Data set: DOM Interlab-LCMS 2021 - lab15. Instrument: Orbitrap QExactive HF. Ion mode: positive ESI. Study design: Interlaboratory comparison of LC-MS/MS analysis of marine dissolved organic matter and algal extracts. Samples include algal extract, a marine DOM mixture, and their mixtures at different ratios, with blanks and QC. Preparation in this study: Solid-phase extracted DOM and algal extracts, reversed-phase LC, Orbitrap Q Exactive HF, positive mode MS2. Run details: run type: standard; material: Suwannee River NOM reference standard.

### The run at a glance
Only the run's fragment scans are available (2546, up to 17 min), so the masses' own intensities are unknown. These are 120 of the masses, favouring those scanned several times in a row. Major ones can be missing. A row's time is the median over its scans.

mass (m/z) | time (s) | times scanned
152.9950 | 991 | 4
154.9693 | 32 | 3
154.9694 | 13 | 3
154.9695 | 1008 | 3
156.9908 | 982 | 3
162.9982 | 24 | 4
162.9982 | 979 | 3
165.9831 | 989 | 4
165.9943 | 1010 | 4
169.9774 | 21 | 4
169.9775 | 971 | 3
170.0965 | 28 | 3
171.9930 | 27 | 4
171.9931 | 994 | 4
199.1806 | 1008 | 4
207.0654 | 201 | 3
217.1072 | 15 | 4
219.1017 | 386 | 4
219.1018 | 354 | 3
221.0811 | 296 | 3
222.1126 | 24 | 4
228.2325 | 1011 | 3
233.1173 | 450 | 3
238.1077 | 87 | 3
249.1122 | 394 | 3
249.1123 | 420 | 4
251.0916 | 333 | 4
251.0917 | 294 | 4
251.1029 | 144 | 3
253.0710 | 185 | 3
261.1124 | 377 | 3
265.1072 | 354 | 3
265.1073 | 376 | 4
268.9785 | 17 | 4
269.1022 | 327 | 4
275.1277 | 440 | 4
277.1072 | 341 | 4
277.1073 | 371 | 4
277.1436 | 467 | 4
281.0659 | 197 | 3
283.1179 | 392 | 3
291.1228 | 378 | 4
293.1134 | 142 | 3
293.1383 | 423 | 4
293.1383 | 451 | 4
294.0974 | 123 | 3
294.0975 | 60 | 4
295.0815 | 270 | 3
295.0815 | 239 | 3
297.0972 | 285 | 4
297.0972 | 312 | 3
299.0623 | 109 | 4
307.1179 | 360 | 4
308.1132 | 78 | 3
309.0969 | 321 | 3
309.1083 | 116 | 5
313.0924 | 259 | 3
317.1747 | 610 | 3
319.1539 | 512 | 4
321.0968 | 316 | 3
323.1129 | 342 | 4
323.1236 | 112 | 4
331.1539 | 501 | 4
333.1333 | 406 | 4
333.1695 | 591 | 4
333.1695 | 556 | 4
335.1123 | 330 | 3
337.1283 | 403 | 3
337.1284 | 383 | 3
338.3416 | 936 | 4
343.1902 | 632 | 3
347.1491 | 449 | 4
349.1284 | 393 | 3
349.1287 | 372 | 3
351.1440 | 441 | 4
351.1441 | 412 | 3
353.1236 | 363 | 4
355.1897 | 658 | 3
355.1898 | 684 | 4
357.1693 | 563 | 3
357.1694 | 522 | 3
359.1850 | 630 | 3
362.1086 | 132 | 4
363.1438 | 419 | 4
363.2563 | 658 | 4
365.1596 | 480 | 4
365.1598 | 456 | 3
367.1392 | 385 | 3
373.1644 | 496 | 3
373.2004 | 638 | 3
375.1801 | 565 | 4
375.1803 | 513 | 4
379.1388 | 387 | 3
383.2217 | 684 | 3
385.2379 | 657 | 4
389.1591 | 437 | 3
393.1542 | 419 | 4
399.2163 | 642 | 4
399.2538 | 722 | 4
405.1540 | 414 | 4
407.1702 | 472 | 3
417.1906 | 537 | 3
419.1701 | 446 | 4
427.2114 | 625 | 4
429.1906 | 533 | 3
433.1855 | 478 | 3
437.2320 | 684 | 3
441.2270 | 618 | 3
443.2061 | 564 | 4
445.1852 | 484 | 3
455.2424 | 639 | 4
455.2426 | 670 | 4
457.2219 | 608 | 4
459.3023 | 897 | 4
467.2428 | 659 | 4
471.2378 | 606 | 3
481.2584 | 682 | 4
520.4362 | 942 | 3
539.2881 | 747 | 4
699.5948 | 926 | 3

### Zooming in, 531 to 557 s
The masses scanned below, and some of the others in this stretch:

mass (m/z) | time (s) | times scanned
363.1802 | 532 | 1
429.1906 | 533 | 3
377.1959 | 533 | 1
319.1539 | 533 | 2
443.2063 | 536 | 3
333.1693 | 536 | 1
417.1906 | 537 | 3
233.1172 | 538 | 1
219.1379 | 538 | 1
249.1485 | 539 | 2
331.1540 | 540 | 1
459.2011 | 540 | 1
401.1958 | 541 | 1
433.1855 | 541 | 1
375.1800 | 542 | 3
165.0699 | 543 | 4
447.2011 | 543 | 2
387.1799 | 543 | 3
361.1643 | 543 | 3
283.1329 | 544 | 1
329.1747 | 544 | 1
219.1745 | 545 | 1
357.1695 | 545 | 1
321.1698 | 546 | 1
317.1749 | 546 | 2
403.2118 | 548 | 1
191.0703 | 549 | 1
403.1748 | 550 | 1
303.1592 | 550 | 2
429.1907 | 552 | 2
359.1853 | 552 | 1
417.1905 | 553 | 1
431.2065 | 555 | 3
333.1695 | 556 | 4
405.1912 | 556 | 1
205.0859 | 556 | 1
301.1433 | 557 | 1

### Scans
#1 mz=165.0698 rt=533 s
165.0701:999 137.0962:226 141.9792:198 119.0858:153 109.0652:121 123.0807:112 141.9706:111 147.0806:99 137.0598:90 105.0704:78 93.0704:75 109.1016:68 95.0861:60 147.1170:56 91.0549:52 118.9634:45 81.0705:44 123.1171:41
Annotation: Small ions: 91.0549 C7H7+.

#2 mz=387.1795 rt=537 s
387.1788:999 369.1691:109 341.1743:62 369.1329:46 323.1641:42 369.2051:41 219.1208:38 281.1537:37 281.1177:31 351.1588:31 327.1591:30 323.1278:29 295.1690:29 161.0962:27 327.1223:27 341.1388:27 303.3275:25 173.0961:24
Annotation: Mass differences fit 2 H2O to 351.1588, CH2O2 to 341.1743, C2H4O2 to 327.1591, CH2O2 + H2O to 323.1641.

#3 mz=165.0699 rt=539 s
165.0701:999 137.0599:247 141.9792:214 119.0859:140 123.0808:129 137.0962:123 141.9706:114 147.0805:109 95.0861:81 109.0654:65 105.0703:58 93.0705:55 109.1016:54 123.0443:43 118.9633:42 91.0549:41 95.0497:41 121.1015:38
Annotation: Small ions: 91.0549 C7H7+.

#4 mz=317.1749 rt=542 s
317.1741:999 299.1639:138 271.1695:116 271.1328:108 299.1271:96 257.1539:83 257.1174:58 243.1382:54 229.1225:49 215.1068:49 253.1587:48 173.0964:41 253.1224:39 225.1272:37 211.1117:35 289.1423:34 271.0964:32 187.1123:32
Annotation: Mass differences fit CH2O2 to 271.1695, C2H4O2 to 257.1539.

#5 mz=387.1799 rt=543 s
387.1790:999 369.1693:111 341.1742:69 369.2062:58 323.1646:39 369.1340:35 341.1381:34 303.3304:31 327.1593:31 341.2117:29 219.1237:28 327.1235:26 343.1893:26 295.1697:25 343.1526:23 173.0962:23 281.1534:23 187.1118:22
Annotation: Mass differences fit C2H4O2 to 327.1593, CH2O2 + H2O to 323.1646.

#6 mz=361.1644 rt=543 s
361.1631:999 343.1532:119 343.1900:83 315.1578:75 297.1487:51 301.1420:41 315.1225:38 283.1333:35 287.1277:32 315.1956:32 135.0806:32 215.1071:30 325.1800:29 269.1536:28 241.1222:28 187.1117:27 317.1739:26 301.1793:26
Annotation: Mass differences fit CH2O2 + H2O to 297.1487, C6H10O4 to 215.1071.

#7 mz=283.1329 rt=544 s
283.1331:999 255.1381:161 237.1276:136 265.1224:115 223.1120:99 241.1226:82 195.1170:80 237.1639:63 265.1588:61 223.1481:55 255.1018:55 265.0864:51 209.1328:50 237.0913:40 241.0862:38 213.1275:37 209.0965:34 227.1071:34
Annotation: The ion is C18H19O3+. Estimated probability 0.99.
Fragment ions:
283.1331 = C18H19O3+ precursor
265.1224 = C18H17O2+ (loss of H2O)
255.1381 = C17H19O2+ (loss of CO)
255.1018 = C16H15O3+ (loss of C2H4)
241.1226 = C16H17O2+ (loss of C2H2O)
241.0862 = C15H13O3+ (loss of C3H6)
237.1276 = C17H17O+ (loss of CH2O2)
237.0913 = C16H13O2+ (loss of C2H6O)
227.1071 = C15H15O2+ (loss of C3H4O)
223.1120 = C16H15O+ (loss of C2H4O2)
213.1275 = C15H17O+ (loss of C3H2O2)
209.1328 = C16H17+ (loss of C2H2O3)
209.0965 = C15H13O+ (loss of C3H6O2)
195.1170 = C15H15+ (loss of C3H4O3)

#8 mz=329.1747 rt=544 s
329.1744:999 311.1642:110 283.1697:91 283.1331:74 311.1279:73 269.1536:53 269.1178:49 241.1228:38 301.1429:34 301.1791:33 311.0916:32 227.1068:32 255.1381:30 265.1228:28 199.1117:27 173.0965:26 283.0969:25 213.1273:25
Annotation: The ion is C20H25O4+. Estimated probability 1.00.
Fragment ions:
329.1744 = C20H25O4+ precursor
283.1697 = C19H23O2+ (loss of CH2O2)
283.1331 = C18H19O3+ (loss of C2H6O)
269.1178 = C17H17O3+ (loss of C3H8O)
265.1228 = C18H17O2+
255.1381 = C17H19O2+ (loss of C3H6O2)
241.1228 = C16H17O2+ (loss of C4H8O2)
227.1068 = C15H15O2+
213.1273 = C15H17O+
199.1117 = C14H15O+
173.0965 = C12H13O+

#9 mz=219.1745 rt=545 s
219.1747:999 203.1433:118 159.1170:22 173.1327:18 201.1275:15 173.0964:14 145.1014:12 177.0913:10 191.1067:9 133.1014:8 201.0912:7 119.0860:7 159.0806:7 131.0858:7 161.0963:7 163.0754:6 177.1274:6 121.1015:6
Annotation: The ion is C15H23O+. Estimated probability 0.99.
Fragment ions:
219.1747 = C15H23O+ precursor
203.1433 = C14H19O+ (loss of CH4)
177.1274 = C12H17O+ (loss of C3H6)
173.1327 = C13H17+ (loss of C2H6O)
161.0963 = C11H13O+ (loss of C4H10)
159.1170 = C12H15+ (loss of C3H8O)
145.1014 = C11H13+ (loss of C4H10O)
133.1014 = C10H13+ (loss of C5H10O)
131.0858 = C10H11+ (loss of C5H12O)
121.1015 = C9H13+ (loss of C6H10O)
119.0860 = C9H11+

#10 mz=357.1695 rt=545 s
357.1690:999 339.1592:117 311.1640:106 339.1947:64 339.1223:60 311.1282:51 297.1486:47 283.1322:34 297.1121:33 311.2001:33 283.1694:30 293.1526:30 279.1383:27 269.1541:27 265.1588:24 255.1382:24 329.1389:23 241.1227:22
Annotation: Mass differences fit H2O to 339.1592, C2H6O to 311.1282, C2H4O2 to 297.1486, C2H2O3 to 283.1694.

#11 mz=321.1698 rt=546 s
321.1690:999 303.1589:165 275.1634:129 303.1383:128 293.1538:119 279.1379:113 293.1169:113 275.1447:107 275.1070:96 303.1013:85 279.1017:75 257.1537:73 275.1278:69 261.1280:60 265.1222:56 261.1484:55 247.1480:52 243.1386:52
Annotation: Mass differences fit CH2O2 + H2O to 257.1537.

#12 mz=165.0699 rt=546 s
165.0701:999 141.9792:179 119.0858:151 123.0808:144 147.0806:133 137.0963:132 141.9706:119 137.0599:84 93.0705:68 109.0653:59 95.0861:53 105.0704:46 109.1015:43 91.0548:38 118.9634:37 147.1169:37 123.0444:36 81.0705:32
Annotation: Small ions: 91.0548 C7H7+.

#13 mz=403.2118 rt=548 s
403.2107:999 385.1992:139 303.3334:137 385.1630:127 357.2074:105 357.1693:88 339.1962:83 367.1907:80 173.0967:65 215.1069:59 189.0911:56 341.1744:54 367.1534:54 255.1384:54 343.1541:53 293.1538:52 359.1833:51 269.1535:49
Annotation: The ion is C23H31O6+. Estimated probability 0.94.
Fragment ions:
403.2107 = C23H31O6+ precursor
367.1907 = C23H27O4+ (loss of 2 H2O)
357.2074 = C22H29O4+ (loss of CH2O2)
339.1962 = C22H27O3+ (loss of CH2O2 + H2O)
293.1538 = C20H21O2+
255.1384 = C17H19O2+
215.1069 = C14H15O2+
189.0911 = C12H13O2+
173.0967 = C12H13O+

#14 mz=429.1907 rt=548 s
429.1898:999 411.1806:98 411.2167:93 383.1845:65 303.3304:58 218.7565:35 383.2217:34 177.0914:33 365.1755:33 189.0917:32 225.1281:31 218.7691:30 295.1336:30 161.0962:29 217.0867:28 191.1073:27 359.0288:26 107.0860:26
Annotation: Mass differences fit CH2O2 + H2O to 365.1755. Small ions: 107.0860 C8H11+.

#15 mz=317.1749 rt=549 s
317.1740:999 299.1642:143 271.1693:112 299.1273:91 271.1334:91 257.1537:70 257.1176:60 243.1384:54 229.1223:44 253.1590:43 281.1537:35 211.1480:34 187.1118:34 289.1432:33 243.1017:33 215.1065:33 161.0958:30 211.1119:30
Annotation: Mass differences fit C2H6O to 271.1334, CH2O2 + H2O to 253.1590.

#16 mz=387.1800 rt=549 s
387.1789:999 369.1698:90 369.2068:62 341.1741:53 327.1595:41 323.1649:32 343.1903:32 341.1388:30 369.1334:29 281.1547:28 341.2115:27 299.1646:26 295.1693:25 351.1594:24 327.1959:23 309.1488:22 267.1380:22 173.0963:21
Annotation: Mass differences fit 2 H2O to 351.1594, C2H6O to 341.1388, C2H4O2 to 327.1595, CH2O2 + H2O to 323.1649.

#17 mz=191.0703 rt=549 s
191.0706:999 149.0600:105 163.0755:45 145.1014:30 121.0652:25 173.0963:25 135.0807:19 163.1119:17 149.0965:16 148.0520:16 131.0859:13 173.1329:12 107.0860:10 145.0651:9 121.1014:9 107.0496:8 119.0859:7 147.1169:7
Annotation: The ion is C11H11O3+. Estimated probability 1.00.
Fragment ions:
191.0706 = C11H11O3+ precursor
163.0755 = C10H11O2+ (loss of CO)
149.0600 = C9H9O2+ (loss of C2H2O)
148.0520 = C9H8O2+•
145.0651 = C10H9O+ (loss of CH2O2)
135.0807 = C9H11O+ (loss of C2O2)
121.0652 = C8H9O+ (loss of C3H2O2)
119.0859 = C9H11+ (loss of C2O3)
107.0860 = C8H11+ (loss of C3O3)
107.0496 = C7H7O+ (loss of C4H4O2)

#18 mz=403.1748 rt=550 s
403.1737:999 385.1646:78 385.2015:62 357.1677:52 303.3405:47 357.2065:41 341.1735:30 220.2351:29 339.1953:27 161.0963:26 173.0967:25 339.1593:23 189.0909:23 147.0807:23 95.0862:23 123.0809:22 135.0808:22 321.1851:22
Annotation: Mass differences fit CH2O2 + H2O to 339.1593. Small ions: 135.0808 C9H11O+, 123.0809 C8H11O+, 95.0862 C7H11+.

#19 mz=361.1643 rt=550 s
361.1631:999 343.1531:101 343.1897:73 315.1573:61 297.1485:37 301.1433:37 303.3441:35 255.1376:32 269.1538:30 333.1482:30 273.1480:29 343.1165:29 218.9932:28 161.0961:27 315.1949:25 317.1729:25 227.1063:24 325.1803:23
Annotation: Mass differences fit C2H4O2 to 301.1433, CH2O2 + H2O to 297.1485.

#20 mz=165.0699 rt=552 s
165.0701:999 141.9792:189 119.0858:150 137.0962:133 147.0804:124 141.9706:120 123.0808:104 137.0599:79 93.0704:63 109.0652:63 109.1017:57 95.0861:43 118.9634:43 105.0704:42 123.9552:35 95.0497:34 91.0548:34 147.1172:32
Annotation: Best ion formula, uncertain: C13H9+.

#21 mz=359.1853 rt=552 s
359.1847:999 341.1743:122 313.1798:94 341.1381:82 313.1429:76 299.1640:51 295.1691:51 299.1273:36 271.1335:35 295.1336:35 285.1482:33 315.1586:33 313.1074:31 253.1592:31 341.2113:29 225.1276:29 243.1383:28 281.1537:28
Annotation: The ion is C21H27O5+.

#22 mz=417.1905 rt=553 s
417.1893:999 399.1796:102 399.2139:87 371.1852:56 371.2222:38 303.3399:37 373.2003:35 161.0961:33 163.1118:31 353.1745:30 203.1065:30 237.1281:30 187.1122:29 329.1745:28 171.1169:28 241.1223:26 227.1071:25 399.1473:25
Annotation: Mass differences fit C6H12O6 to 237.1281. Small ions: 171.1169 C13H15+.

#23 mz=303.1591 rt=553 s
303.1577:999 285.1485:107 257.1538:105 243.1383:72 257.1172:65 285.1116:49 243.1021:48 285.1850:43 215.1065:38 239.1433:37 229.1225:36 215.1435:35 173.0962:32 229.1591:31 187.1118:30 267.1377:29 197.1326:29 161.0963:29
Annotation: Mass differences fit CH2O2 to 257.1538, C2H6O to 257.1172, C2H4O2 to 243.1383, CH2O2 + H2O to 239.1433.

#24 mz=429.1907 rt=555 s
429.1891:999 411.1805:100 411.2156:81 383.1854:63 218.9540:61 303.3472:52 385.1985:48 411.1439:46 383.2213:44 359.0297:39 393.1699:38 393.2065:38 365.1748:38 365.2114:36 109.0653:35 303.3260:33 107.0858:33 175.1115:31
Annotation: Small ions: 109.0653 C7H9O+, 107.0858 C8H11+.

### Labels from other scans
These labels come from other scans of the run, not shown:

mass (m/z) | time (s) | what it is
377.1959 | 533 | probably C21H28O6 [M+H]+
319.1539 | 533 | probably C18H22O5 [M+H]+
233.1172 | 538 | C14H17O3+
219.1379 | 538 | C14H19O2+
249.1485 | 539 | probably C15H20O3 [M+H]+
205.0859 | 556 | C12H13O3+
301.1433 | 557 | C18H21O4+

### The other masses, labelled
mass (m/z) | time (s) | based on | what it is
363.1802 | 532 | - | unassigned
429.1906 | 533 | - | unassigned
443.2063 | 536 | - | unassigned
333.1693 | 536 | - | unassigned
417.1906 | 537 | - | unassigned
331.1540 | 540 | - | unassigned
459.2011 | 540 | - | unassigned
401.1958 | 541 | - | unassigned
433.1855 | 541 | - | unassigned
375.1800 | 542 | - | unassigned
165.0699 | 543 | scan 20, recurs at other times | tentatively C13H9+ (perhaps background, or a peak's tail)
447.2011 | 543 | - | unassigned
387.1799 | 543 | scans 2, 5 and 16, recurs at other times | unassigned (perhaps background, or a peak's tail)
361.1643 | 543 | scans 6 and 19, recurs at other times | unassigned (perhaps background, or a peak's tail)
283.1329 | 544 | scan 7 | C18H19O3+
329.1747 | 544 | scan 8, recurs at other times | C20H25O4+ (perhaps background, or a peak's tail)
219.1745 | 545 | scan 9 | C15H23O+
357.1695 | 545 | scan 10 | unassigned
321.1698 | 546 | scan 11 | unassigned
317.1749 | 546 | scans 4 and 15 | unassigned
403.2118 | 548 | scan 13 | C23H31O6+
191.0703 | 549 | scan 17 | C11H11O3+
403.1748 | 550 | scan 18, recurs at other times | unassigned (perhaps background, or a peak's tail)
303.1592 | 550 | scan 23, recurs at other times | unassigned (perhaps background, or a peak's tail)
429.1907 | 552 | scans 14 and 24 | unassigned
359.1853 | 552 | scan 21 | probably C21H27O5+
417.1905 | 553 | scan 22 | unassigned
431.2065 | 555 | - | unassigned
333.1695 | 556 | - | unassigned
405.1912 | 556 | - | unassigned